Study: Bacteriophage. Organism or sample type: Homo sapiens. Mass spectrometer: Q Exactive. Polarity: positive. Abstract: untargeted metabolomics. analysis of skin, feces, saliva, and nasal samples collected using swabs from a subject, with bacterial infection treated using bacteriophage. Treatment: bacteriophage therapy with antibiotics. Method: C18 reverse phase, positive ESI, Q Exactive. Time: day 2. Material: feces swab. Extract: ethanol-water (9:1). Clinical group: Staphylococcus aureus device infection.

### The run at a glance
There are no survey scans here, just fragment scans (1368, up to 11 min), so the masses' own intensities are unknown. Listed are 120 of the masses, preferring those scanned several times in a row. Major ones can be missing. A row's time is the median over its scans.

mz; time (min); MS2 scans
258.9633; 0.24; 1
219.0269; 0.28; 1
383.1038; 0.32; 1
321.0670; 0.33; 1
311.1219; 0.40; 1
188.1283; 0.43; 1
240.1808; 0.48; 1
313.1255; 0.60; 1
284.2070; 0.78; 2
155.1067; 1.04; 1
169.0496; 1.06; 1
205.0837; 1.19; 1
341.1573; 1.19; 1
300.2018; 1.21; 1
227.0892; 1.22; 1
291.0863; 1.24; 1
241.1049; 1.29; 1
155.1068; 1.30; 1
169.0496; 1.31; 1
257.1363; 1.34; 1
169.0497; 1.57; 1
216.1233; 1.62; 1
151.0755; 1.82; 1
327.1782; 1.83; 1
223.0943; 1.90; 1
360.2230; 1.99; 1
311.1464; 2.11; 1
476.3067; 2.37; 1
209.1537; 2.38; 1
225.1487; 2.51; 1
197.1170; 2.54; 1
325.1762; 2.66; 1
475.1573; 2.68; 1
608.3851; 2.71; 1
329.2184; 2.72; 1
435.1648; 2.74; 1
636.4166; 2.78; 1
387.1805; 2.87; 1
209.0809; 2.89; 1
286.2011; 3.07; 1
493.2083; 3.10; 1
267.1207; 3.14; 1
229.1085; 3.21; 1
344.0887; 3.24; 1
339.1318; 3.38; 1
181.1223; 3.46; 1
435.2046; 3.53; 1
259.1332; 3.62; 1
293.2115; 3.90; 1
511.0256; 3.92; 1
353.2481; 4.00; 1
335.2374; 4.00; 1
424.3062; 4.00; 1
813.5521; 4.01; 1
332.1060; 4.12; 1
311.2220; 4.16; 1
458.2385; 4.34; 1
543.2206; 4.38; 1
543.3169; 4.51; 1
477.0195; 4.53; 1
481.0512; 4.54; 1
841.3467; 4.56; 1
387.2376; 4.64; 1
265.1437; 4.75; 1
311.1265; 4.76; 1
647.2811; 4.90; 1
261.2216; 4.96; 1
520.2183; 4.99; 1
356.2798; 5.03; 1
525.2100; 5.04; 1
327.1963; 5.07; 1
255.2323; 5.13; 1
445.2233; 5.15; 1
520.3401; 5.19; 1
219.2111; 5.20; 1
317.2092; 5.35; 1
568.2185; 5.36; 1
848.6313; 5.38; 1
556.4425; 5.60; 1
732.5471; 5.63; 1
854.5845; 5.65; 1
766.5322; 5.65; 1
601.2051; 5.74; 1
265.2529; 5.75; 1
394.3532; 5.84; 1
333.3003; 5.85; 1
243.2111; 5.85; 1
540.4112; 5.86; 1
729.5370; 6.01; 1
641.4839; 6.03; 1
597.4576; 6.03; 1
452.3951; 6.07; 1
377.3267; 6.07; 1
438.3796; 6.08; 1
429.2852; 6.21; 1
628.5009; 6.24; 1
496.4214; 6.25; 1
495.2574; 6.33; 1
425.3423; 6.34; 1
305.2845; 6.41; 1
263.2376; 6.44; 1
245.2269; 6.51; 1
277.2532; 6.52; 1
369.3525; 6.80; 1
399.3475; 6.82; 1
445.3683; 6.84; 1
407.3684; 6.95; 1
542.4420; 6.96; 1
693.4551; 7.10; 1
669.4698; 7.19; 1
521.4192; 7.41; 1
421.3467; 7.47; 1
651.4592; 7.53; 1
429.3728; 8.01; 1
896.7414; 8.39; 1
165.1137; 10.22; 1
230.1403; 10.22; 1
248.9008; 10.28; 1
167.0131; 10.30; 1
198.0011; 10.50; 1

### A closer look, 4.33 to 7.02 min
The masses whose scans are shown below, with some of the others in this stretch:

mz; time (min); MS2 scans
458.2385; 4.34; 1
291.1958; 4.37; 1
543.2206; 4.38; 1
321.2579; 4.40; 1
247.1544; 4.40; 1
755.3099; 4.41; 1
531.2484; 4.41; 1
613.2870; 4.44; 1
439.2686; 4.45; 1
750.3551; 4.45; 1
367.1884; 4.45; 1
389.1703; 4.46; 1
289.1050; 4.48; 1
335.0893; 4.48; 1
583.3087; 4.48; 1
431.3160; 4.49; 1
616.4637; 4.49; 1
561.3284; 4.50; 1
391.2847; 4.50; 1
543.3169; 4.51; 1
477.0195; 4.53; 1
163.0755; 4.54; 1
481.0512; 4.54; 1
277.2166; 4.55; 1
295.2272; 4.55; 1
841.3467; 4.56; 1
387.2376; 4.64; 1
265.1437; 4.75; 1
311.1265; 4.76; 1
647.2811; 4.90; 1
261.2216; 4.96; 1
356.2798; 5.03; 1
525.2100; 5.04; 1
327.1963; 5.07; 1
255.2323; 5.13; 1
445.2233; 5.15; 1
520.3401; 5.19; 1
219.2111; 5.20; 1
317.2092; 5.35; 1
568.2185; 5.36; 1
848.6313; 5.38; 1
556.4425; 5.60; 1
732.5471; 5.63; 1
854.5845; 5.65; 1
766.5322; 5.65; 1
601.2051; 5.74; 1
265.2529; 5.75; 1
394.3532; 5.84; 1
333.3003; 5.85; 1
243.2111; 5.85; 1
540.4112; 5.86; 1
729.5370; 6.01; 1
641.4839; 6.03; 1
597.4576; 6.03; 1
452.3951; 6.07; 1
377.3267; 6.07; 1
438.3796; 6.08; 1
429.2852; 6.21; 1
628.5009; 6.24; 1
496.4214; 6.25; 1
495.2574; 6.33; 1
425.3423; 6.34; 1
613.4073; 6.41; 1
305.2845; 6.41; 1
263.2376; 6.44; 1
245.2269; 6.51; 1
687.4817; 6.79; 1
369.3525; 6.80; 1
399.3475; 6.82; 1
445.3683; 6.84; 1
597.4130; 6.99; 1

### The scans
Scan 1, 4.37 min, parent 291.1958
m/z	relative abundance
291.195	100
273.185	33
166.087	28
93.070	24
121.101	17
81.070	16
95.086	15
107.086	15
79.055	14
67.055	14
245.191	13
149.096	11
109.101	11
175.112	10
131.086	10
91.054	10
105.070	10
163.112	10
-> The ion is C18H27O3+. Confidence 1.00.
Peaks:
- 291.195 = C18H27O3+ (precursor)
- 273.185 = C18H25O2+ loss of H2O
- 245.191 = C17H25O+ loss of CH2O2
- 175.112 = C12H15O+
- 163.112 = C11H15O+
- 149.096 = C10H13O+
- 131.086 = C10H11+
- 121.101 = C9H13+
- 109.101 = C8H13+
- 107.086 = C8H11+
- 105.070 = C8H9+
- 95.086 = C7H11+
- 93.070 = C7H9+
- 91.054 = C7H7+
- 81.070 = C6H9+
- 79.055 = C6H7+
- 67.055 = C5H7+

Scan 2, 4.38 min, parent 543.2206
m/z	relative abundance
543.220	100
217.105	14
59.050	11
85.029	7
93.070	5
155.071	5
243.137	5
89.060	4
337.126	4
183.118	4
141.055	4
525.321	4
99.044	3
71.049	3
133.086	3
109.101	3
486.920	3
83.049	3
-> Best ion formula, uncertain: C27H36NaO10+. Confidence 0.80.
Peaks:
- 543.220 = C27H36NaO10+ (precursor)
- 337.126 = C15H22NaO7+
- 243.137 = C14H20NaO2+
- 217.105 = C8H18NaO5+
- 183.118 = C14H15+
- 155.071 = C8H11O3+
- 141.055 = C7H9O3+
- 133.086 = C6H13O3+
- 109.101 = C8H13+
- 99.044 = C5H7O2+
- 93.070 = C7H9+
- 89.060 = C4H9O2+
- 85.029 = C4H5O2+
- 83.049 = C5H7O+
- 71.049 = C4H7O+
- 59.050 = C3H7O+

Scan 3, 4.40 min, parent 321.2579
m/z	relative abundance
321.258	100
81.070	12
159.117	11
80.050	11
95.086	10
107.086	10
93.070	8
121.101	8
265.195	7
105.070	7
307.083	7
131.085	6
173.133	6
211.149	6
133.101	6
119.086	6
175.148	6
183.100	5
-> Best ion formula, uncertain: C24H33+. May be an in-source fragment. Confidence 0.56.
Peaks:
- 321.258 = C24H33+ (precursor)
- 265.195 = C20H25+ loss of C4H8
- 211.149 = C16H19+
- 175.148 = C13H19+
- 173.133 = C13H17+
- 159.117 = C12H15+
- 133.101 = C10H13+
- 131.085 = C10H11+
- 121.101 = C9H13+
- 119.086 = C9H11+
- 107.086 = C8H11+
- 105.070 = C8H9+
- 95.086 = C7H11+
- 93.070 = C7H9+
- 81.070 = C6H9+

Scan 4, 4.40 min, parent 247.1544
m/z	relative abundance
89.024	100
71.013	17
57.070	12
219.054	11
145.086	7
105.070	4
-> [M+H]+ of C12H22O5; best candidate, uncertain: dibutyl (s)-malate, CCCCOC(=O)CC(O)C(=O)OCCCC. Confidence 0.55. Class: Hydroxy acids and derivatives.
Peaks:
- 145.086 = C7H13O3+
- 105.070 = C8H9+
- 89.024 = C3H5O3+
- 71.013 = C3H3O2+
- 57.070 = C4H9+
Structure candidates for C12H22O5 [M+H]+, most likely first:
- dibutyl (s)-malate, CCCCOC(=O)CC(O)C(=O)OCCCC (0.55)
- none of these (0.45)

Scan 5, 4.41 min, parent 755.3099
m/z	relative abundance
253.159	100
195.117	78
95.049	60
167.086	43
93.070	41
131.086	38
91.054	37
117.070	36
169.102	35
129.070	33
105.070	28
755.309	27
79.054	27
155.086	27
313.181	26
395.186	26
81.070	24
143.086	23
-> Best ion formula, uncertain: C34H52NaO17+. This ion alone may not settle the call. Confidence 0.73.
Peaks:
- 755.309 = C34H52NaO17+ (precursor)
- 395.186 = C24H27O5+
- 313.181 = C20H25O3+
- 253.159 = C18H21O+
- 195.117 = C15H15+
- 169.102 = C13H13+
- 167.086 = C13H11+
- 155.086 = C12H11+
- 143.086 = C11H11+
- 131.086 = C10H11+
- 129.070 = C10H9+
- 117.070 = C9H9+
- 105.070 = C8H9+
- 95.049 = C6H7O+
- 93.070 = C7H9+
- 91.054 = C7H7+
- 81.070 = C6H9+
- 79.054 = C6H7+

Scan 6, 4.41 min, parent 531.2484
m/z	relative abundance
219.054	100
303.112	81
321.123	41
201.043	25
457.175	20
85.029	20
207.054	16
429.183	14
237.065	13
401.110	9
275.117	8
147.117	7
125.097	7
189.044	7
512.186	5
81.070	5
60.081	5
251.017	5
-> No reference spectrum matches. Formula candidates: C23H39N4O8S+, score 0.13. Fragments with one fitting formula: 147.117 C11H15+, 125.097 C8H13O+, 85.029 C4H5O2+.

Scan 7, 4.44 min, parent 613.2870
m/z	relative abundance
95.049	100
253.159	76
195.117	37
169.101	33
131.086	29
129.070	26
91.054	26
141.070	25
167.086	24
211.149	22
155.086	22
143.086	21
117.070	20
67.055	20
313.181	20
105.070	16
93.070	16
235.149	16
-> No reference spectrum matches. Formula candidates: C30H45O13+, score 0.73. If right, neutral C30H44O13, [M+H]+. If C30H45O13+: assigned product ions: 313.181 C20H25O3+, 253.159 C18H21O+, 235.149 C18H19+, 211.149 C16H19+, 195.117 C15H15+, 169.101 C13H13+, 167.086 C13H11+, 155.086 C12H11+, 143.086 C11H11+, 141.070 C11H9+, 131.086 C10H11+, 129.070 C10H9+, 117.070 C9H9+, 105.070 C8H9+, 95.049 C6H7O+, 93.070 C7H9+, 91.054 C7H7+, 67.055 C5H7+.

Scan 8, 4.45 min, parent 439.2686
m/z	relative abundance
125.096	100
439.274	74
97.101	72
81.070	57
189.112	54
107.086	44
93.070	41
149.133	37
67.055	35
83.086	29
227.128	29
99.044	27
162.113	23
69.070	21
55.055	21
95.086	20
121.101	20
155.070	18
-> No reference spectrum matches. Formula candidates: C24H39O7+, score 0.53. If C24H39O7+: assigned ions: 227.128 C12H19O4+, 189.112 C9H17O4+, 155.070 C8H11O3+, 149.133 C11H17+, 125.096 C8H13O+, 121.101 C9H13+, 107.086 C8H11+, 99.044 C5H7O2+, 97.101 C7H13+, 95.086 C7H11+, 93.070 C7H9+, 83.086 C6H11+, 81.070 C6H9+, 69.070 C5H9+, 67.055 C5H7+, 55.055 C4H7+.

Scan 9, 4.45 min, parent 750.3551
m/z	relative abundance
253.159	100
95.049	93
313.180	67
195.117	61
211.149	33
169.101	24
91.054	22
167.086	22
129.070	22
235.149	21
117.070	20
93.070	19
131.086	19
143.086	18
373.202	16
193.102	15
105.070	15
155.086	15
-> C34H56NO17+; most likely C34H52O17 as [M+NH4]+. No structure assigned. Confidence 0.75.
Peaks:
- 373.202 = C22H29O5+
- 313.180 = C20H25O3+
- 253.159 = C18H21O+
- 235.149 = C18H19+
- 211.149 = C16H19+
- 195.117 = C15H15+
- 193.102 = C15H13+
- 169.101 = C13H13+
- 167.086 = C13H11+
- 155.086 = C12H11+
- 143.086 = C11H11+
- 131.086 = C10H11+
- 129.070 = C10H9+
- 117.070 = C9H9+
- 105.070 = C8H9+
- 95.049 = C6H7O+
- 93.070 = C7H9+
- 91.054 = C7H7+

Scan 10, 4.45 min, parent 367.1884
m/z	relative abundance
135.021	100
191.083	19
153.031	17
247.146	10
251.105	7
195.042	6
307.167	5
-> Best ion formula, uncertain: C18H32KO5+. This ion alone may not settle the call. Confidence 0.53.
Peaks:
- 307.167 = C16H28KO3+ loss of C2H4O2
- 251.105 = C12H20KO3+
- 247.146 = C14H24KO+
- 195.042 = C8H12KO3+
- 191.083 = C10H16KO+
- 153.031 = C6H10KO2+
- 135.021 = C6H8KO+

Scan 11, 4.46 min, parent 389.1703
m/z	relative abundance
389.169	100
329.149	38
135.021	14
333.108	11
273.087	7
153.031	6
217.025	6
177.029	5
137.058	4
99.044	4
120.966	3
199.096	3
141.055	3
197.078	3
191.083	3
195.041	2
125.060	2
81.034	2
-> C16H31NaO7P+; most likely C16H31O7P as [M+Na]+. No structure assigned. Confidence 0.88.
Peaks:
- 389.169 = C16H31NaO7P+ (precursor)
- 333.108 = C12H23NaO7P+ loss of C4H8
- 329.149 = C14H27NaO5P+ loss of C2H4O2
- 273.087 = C10H19NaO5P+
- 217.025 = C6H11NaO5P+
- 199.096 = C10H15O4+
- 197.078 = C8H14NaO4+
- 177.029 = C4H11NaO4P+
- 141.055 = C7H9O3+
- 137.058 = C6H10NaO2+
- 125.060 = C7H9O2+
- 99.044 = C5H7O2+
- 81.034 = C5H5O+

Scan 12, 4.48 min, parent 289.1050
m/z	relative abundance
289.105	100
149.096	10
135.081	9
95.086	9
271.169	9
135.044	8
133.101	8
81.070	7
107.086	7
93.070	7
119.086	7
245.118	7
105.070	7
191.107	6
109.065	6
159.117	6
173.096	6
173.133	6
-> C14H18NaO5+; most likely C14H18O5 as [M+Na]+. No structure assigned. Confidence 0.85.
Peaks:
- 289.105 = C14H18NaO5+ (precursor)
- 191.107 = C12H15O2+ loss of C2H3NaO3
- 173.096 = C12H13O+
- 159.117 = C12H15+
- 149.096 = C10H13O+
- 135.081 = C9H11O+
- 135.044 = C8H7O2+
- 133.101 = C10H13+
- 119.086 = C9H11+
- 109.065 = C7H9O+
- 107.086 = C8H11+
- 105.070 = C8H9+
- 95.086 = C7H11+
- 93.070 = C7H9+
- 81.070 = C6H9+

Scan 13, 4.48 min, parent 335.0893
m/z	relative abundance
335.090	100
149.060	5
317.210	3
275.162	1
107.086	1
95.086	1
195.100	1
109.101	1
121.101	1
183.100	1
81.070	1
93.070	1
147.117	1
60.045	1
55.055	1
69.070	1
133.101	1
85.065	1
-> Best ion formula, uncertain: C18H16NaO5+. Confidence 0.69.
Peaks:
- 335.090 = C18H16NaO5+ (precursor)
- 149.060 = C9H9O2+
- 133.101 = C10H13+
- 107.086 = C8H11+
- 95.086 = C7H11+
- 93.070 = C7H9+
- 85.065 = C5H9O+
- 81.070 = C6H9+
- 69.070 = C5H9+
- 55.055 = C4H7+
Structure candidates for C18H16O5 [M+Na]+, most likely first:
- 6-formyl-8-methyl-7-O-methylpinocembrin, COc1c(C)c2c(c(O)c1C=O)C(=O)CC(c1ccccc1)O2 (0.05)
- Desmosflavanone II, COc1c(C)c(O)c(C=O)c2c1C(=O)CC(c1ccccc1)O2 (0.03)
- COc1ccc(OC)c(C(=O)C=Cc2ccc(C(=O)O)cc2)c1 (0.03)
- none of these (0.89)

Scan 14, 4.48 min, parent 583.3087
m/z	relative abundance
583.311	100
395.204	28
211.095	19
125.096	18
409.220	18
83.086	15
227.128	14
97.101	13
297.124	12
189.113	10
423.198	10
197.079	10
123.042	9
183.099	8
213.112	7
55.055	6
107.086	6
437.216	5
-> Best ion formula, uncertain: C28H48NaO11+. Confidence 0.57.
Peaks:
- 583.311 = C28H48NaO11+ (precursor)
- 437.216 = C21H34NaO8+
- 423.198 = C20H32NaO8+
- 409.220 = C20H34NaO7+
- 395.204 = C19H32NaO7+
- 227.128 = C12H19O4+
- 213.112 = C11H17O4+
- 211.095 = C9H16NaO4+
- 197.079 = C8H14NaO4+
- 189.113 = C9H17O4+
- 183.099 = C8H16NaO3+
- 125.096 = C8H13O+
- 123.042 = C5H8NaO2+
- 107.086 = C8H11+
- 97.101 = C7H13+
- 83.086 = C6H11+
- 55.055 = C4H7+

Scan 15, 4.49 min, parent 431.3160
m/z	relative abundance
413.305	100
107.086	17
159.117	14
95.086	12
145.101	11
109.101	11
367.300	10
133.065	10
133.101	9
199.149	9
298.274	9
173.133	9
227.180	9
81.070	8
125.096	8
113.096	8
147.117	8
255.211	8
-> Likely CC(CCCC(CO)C(=O)O)C1CCC2C3C(O)CC4CC(O)CCC4(C)C3CC(O)C12C or a close isomer (C27H46O6, [M+H-2H2O]+). Confidence 0.87. Class: Steroids and steroid derivatives.
Peaks:
- 413.305 = C27H41O3+ loss of H2O
- 367.300 = C26H39O+ loss of CH2O2 + H2O
- 255.211 = C19H27+
- 227.180 = C17H23+
- 199.149 = C15H19+
- 173.133 = C13H17+
- 159.117 = C12H15+
- 147.117 = C11H15+
- 145.101 = C11H13+
- 133.101 = C10H13+
- 133.065 = C9H9O+
- 125.096 = C8H13O+
- 113.096 = C7H13O+
- 109.101 = C8H13+
- 107.086 = C8H11+
- 95.086 = C7H11+
- 81.070 = C6H9+
Structure candidates for C27H46O6 [M+H-2H2O]+, most likely first:
- CC(CCCC(CO)C(=O)O)C1CCC2C3C(O)CC4CC(O)CCC4(C)C3CC(O)C12C (0.31)
- CC(CCC(O)C(C)C(=O)O)C1CCC2C3C(O)CC4CC(O)CCC4(C)C3CC(O)C12C (0.07)
- CC(CC(O)CC(C)C1CCC2C3C(O)CC4CC(O)CCC4(C)C3CC(O)C12C)C(=O)O (0.04)
- none of these (0.58)

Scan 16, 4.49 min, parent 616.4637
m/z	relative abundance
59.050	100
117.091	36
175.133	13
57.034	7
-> [M+NH4]+ of C30H62O11, probably PPG (10), CC(O)COC(C)COC(C)COC(C)COC(C)COC(C)COC(C)COC(C)COC(C)COC(C)CO. Confidence 0.81. Class: Organooxygen compounds.
Peaks:
- 175.133 = C9H19O3+
- 117.091 = C6H13O2+
- 59.050 = C3H7O+
- 57.034 = C3H5O+
Structure candidates for C30H62O11 [M+NH4]+, most likely first:
- PPG (10), CC(O)COC(C)COC(C)COC(C)COC(C)COC(C)COC(C)COC(C)COC(C)COC(C)CO (0.81)
- CC(O)COC(C)COC(C)COC(C)COC(C)COCC(C)OCC(C)OCC(C)OCC(C)OCC(C)O (0.06)
- none of these (0.13)

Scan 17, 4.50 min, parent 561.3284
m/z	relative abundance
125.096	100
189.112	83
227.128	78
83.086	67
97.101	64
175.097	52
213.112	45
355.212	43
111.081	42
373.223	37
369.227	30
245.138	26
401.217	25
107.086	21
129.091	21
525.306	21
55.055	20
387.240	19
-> Best ion formula, uncertain: C28H49O11+.
Peaks:
- 525.306 = C28H45O9+ loss of 2 H2O
- 401.217 = C20H33O8+
- 387.240 = C20H35O7+
- 373.223 = C19H33O7+
- 369.227 = C20H33O6+
- 355.212 = C19H31O6+
- 245.138 = C12H21O5+
- 227.128 = C12H19O4+
- 213.112 = C11H17O4+
- 189.112 = C9H17O4+
- 175.097 = C8H15O4+
- 129.091 = C7H13O2+
- 125.096 = C8H13O+
- 111.081 = C7H11O+
- 107.086 = C8H11+
- 97.101 = C7H13+
- 83.086 = C6H11+
- 55.055 = C4H7+

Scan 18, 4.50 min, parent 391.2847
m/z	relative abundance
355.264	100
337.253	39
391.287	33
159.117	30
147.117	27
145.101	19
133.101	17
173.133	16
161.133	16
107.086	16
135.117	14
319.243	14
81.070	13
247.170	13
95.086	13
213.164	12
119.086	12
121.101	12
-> C24H39O4+; most likely C24H38O4 as [M+H]+. No structure assigned. Confidence 0.80. Class: Steroids and steroid derivatives.
Peaks:
- 391.287 = C24H39O4+ (precursor)
- 355.264 = C24H35O2+ loss of 2 H2O
- 337.253 = C24H33O+ loss of 3 H2O
- 319.243 = C24H31+
- 247.170 = C16H23O2+
- 213.164 = C16H21+
- 173.133 = C13H17+
- 161.133 = C12H17+
- 159.117 = C12H15+
- 147.117 = C11H15+
- 145.101 = C11H13+
- 135.117 = C10H15+
- 133.101 = C10H13+
- 121.101 = C9H13+
- 119.086 = C9H11+
- 107.086 = C8H11+
- 95.086 = C7H11+
- 81.070 = C6H9+
Structure candidates for C24H38O4 [M+H]+, most likely first:
- CC(CCC(=O)O)C1CCC2C3CC(=O)C4CC(O)CCC4(C)C3CCC12C (0.09)
- 3beta,7beta-Dihydroxychol-5-en-24-oic Acid, CC(CCC(=O)O)C1CCC2C3C(O)C=C4CC(O)CCC4(C)C3CCC12C (0.05)
- none of these (0.86)

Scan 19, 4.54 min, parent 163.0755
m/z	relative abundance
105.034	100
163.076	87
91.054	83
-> C10H11O2+; most likely C10H10O2 as [M+H]+. No structure assigned. Confidence 0.98.
Peaks:
- 163.076 = C10H11O2+ (precursor)
- 105.034 = C7H5O+ loss of C3H6O
- 91.054 = C7H7+ loss of C3H4O2
Structure candidates for C10H10O2 [M+H]+, most likely first:
- Allyl benzoate, C=CCOC(=O)c1ccccc1 (0.33)
- Benzoylacetone, CC(=O)CC(=O)c1ccccc1 (0.24)
- 1-(7-methoxycyclohepta-1,3,4,6-tetraen-1-yl)ethanone, COC1=CC=C=CC=C1C(C)=O (0.16)
- none of these (0.27)

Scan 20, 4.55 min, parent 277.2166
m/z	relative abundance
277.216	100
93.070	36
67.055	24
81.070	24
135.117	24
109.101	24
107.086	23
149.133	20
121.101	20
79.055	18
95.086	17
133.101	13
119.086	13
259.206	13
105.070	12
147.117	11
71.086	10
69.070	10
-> The ion is C18H29O2+. Confidence 1.00.
Peaks:
- 277.216 = C18H29O2+ (precursor)
- 259.206 = C18H27O+ loss of H2O
- 149.133 = C11H17+
- 147.117 = C11H15+
- 135.117 = C10H15+
- 133.101 = C10H13+
- 121.101 = C9H13+
- 119.086 = C9H11+
- 109.101 = C8H13+
- 107.086 = C8H11+
- 105.070 = C8H9+
- 95.086 = C7H11+
- 93.070 = C7H9+
- 81.070 = C6H9+
- 79.055 = C6H7+
- 71.086 = C5H11+
- 69.070 = C5H9+
- 67.055 = C5H7+

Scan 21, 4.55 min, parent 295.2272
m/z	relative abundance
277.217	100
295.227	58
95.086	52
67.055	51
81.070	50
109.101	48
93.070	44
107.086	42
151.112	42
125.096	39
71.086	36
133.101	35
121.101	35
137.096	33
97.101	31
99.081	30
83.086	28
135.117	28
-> The ion is C18H31O3+. Confidence 1.00.
Peaks:
- 295.227 = C18H31O3+ (precursor)
- 277.217 = C18H29O2+ loss of H2O
- 151.112 = C10H15O+
- 137.096 = C9H13O+
- 135.117 = C10H15+
- 133.101 = C10H13+
- 125.096 = C8H13O+
- 121.101 = C9H13+
- 109.101 = C8H13+
- 107.086 = C8H11+
- 99.081 = C6H11O+
- 97.101 = C7H13+
- 95.086 = C7H11+
- 93.070 = C7H9+
- 83.086 = C6H11+
- 81.070 = C6H9+
- 71.086 = C5H11+
- 67.055 = C5H7+

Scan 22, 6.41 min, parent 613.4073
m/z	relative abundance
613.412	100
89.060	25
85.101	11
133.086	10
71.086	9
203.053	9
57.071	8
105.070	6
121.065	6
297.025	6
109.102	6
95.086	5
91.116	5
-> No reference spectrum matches. Formula candidates: C32H57N2O9+, score 0.28; C35H58NaO7+, score 0.20. Fragments with one fitting formula: 133.086 C6H13O3+, 121.065 C8H9O+, 109.102 C8H13+, 105.070 C8H9+, 95.086 C7H11+, 89.060 C4H9O2+, 85.101 C6H13+, 71.086 C5H11+, 57.071 C4H9+.

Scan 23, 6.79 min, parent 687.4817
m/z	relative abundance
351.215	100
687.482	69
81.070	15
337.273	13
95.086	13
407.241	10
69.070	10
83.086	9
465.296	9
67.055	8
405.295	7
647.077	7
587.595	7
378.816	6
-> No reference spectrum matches. Formula: undetermined. Fragments with one fitting formula: 95.086 C7H11+, 83.086 C6H11+, 81.070 C6H9+, 69.070 C5H9+, 67.055 C5H7+.

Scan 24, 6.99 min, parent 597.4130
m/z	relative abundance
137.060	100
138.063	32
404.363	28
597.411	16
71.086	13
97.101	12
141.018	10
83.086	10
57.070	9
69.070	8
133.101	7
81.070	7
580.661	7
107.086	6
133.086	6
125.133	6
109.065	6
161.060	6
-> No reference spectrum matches. Formula: undetermined. Fragments with one fitting formula: 141.018 C6H5O4+, 133.101 C10H13+, 125.133 C9H17+, 109.065 C7H9O+, 107.086 C8H11+, 97.101 C7H13+, 83.086 C6H11+, 81.070 C6H9+, 71.086 C5H11+, 69.070 C5H9+, 57.070 C4H9+.

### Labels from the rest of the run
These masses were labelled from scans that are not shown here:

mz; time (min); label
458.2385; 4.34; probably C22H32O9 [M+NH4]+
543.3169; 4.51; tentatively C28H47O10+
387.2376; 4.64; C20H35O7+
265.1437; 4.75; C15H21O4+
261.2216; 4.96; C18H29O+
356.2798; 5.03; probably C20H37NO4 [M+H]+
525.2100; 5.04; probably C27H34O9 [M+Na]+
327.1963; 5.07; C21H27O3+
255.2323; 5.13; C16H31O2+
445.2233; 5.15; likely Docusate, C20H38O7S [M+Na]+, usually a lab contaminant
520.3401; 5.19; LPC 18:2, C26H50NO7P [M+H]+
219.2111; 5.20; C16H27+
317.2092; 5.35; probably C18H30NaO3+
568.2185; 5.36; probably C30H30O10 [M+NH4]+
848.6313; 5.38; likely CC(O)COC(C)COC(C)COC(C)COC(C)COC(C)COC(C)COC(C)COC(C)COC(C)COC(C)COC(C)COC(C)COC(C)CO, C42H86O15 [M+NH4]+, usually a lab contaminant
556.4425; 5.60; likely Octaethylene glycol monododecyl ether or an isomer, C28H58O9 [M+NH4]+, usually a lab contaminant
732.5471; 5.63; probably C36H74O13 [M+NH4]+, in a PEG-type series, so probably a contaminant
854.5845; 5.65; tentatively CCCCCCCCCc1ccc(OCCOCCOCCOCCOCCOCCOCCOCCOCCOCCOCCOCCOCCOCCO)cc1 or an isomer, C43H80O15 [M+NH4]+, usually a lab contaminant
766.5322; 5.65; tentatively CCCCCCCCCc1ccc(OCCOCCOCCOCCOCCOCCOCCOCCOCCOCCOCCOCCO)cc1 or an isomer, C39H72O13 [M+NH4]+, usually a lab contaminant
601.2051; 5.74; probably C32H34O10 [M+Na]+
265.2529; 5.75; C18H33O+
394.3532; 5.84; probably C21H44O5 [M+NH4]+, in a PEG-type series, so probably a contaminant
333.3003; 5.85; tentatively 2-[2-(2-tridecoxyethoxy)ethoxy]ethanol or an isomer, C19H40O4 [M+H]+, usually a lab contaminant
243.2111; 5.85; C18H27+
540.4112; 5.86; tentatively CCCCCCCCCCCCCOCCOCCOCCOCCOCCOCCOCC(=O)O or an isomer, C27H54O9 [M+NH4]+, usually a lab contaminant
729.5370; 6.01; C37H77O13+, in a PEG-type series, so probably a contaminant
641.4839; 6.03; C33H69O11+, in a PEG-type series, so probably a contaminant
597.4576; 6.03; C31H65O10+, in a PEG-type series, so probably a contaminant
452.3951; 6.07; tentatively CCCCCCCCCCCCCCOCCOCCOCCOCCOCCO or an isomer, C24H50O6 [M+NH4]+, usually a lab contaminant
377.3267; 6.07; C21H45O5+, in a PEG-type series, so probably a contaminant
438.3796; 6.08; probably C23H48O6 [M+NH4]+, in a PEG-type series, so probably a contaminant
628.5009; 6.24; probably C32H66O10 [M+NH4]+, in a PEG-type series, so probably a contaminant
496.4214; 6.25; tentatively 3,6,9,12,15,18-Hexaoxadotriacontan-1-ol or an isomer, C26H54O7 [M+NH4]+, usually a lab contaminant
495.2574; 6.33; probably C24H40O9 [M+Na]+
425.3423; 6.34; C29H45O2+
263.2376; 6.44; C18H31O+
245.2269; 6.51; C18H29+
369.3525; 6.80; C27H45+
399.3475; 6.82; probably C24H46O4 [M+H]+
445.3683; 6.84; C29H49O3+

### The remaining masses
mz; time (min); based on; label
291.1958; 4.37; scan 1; C18H27O3+
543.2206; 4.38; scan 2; tentatively C27H36NaO10+
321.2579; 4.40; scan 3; tentatively C24H33+
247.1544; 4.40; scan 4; tentatively dibutyl (s)-malate, C12H22O5 [M+H]+, usually a lab contaminant
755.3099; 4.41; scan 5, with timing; probably [M+Na]+ of the molecule that gives 750.3551 (C34H52O17)
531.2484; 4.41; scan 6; no label
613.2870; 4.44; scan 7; no label
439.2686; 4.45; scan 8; no label
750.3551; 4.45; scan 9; probably C34H52O17 [M+NH4]+
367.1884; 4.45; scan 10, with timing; tentatively C18H32KO5+, though it may just be [M+H]+ of the molecule that gives 389.1703 (C16H31O7P)
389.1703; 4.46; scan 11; probably C16H31O7P [M+Na]+
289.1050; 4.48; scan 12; probably C14H18O5 [M+Na]+
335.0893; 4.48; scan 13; tentatively C18H16NaO5+
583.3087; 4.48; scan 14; tentatively C28H48NaO11+
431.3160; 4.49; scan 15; likely CC(CCCC(CO)C(=O)O)C1CCC2C3C(O)CC4CC(O)CCC4(C)C3CC(O)C12C or an isomer, C27H46O6 [M+H-2H2O]+
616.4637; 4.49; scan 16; likely PPG (10), C30H62O11 [M+NH4]+, usually a lab contaminant
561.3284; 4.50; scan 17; tentatively C28H49O11+
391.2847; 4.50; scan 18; probably C24H38O4 [M+H]+
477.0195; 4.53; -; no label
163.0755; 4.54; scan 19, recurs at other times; probably C10H10O2 [M+H]+ (perhaps background, or a peak's tail)
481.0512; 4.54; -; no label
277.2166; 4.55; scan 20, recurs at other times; C18H29O2+ (perhaps background, or a peak's tail)
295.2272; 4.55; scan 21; C18H31O3+
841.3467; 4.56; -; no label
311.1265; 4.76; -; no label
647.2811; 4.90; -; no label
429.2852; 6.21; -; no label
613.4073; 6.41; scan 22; no label
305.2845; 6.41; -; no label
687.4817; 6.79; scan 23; no label
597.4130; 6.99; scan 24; no label

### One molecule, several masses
- At 4.45 min, 2 masses probably come from one molecule, C34H52O17: 750.3551 [M+NH4]+ and 755.3099 [M+Na]+.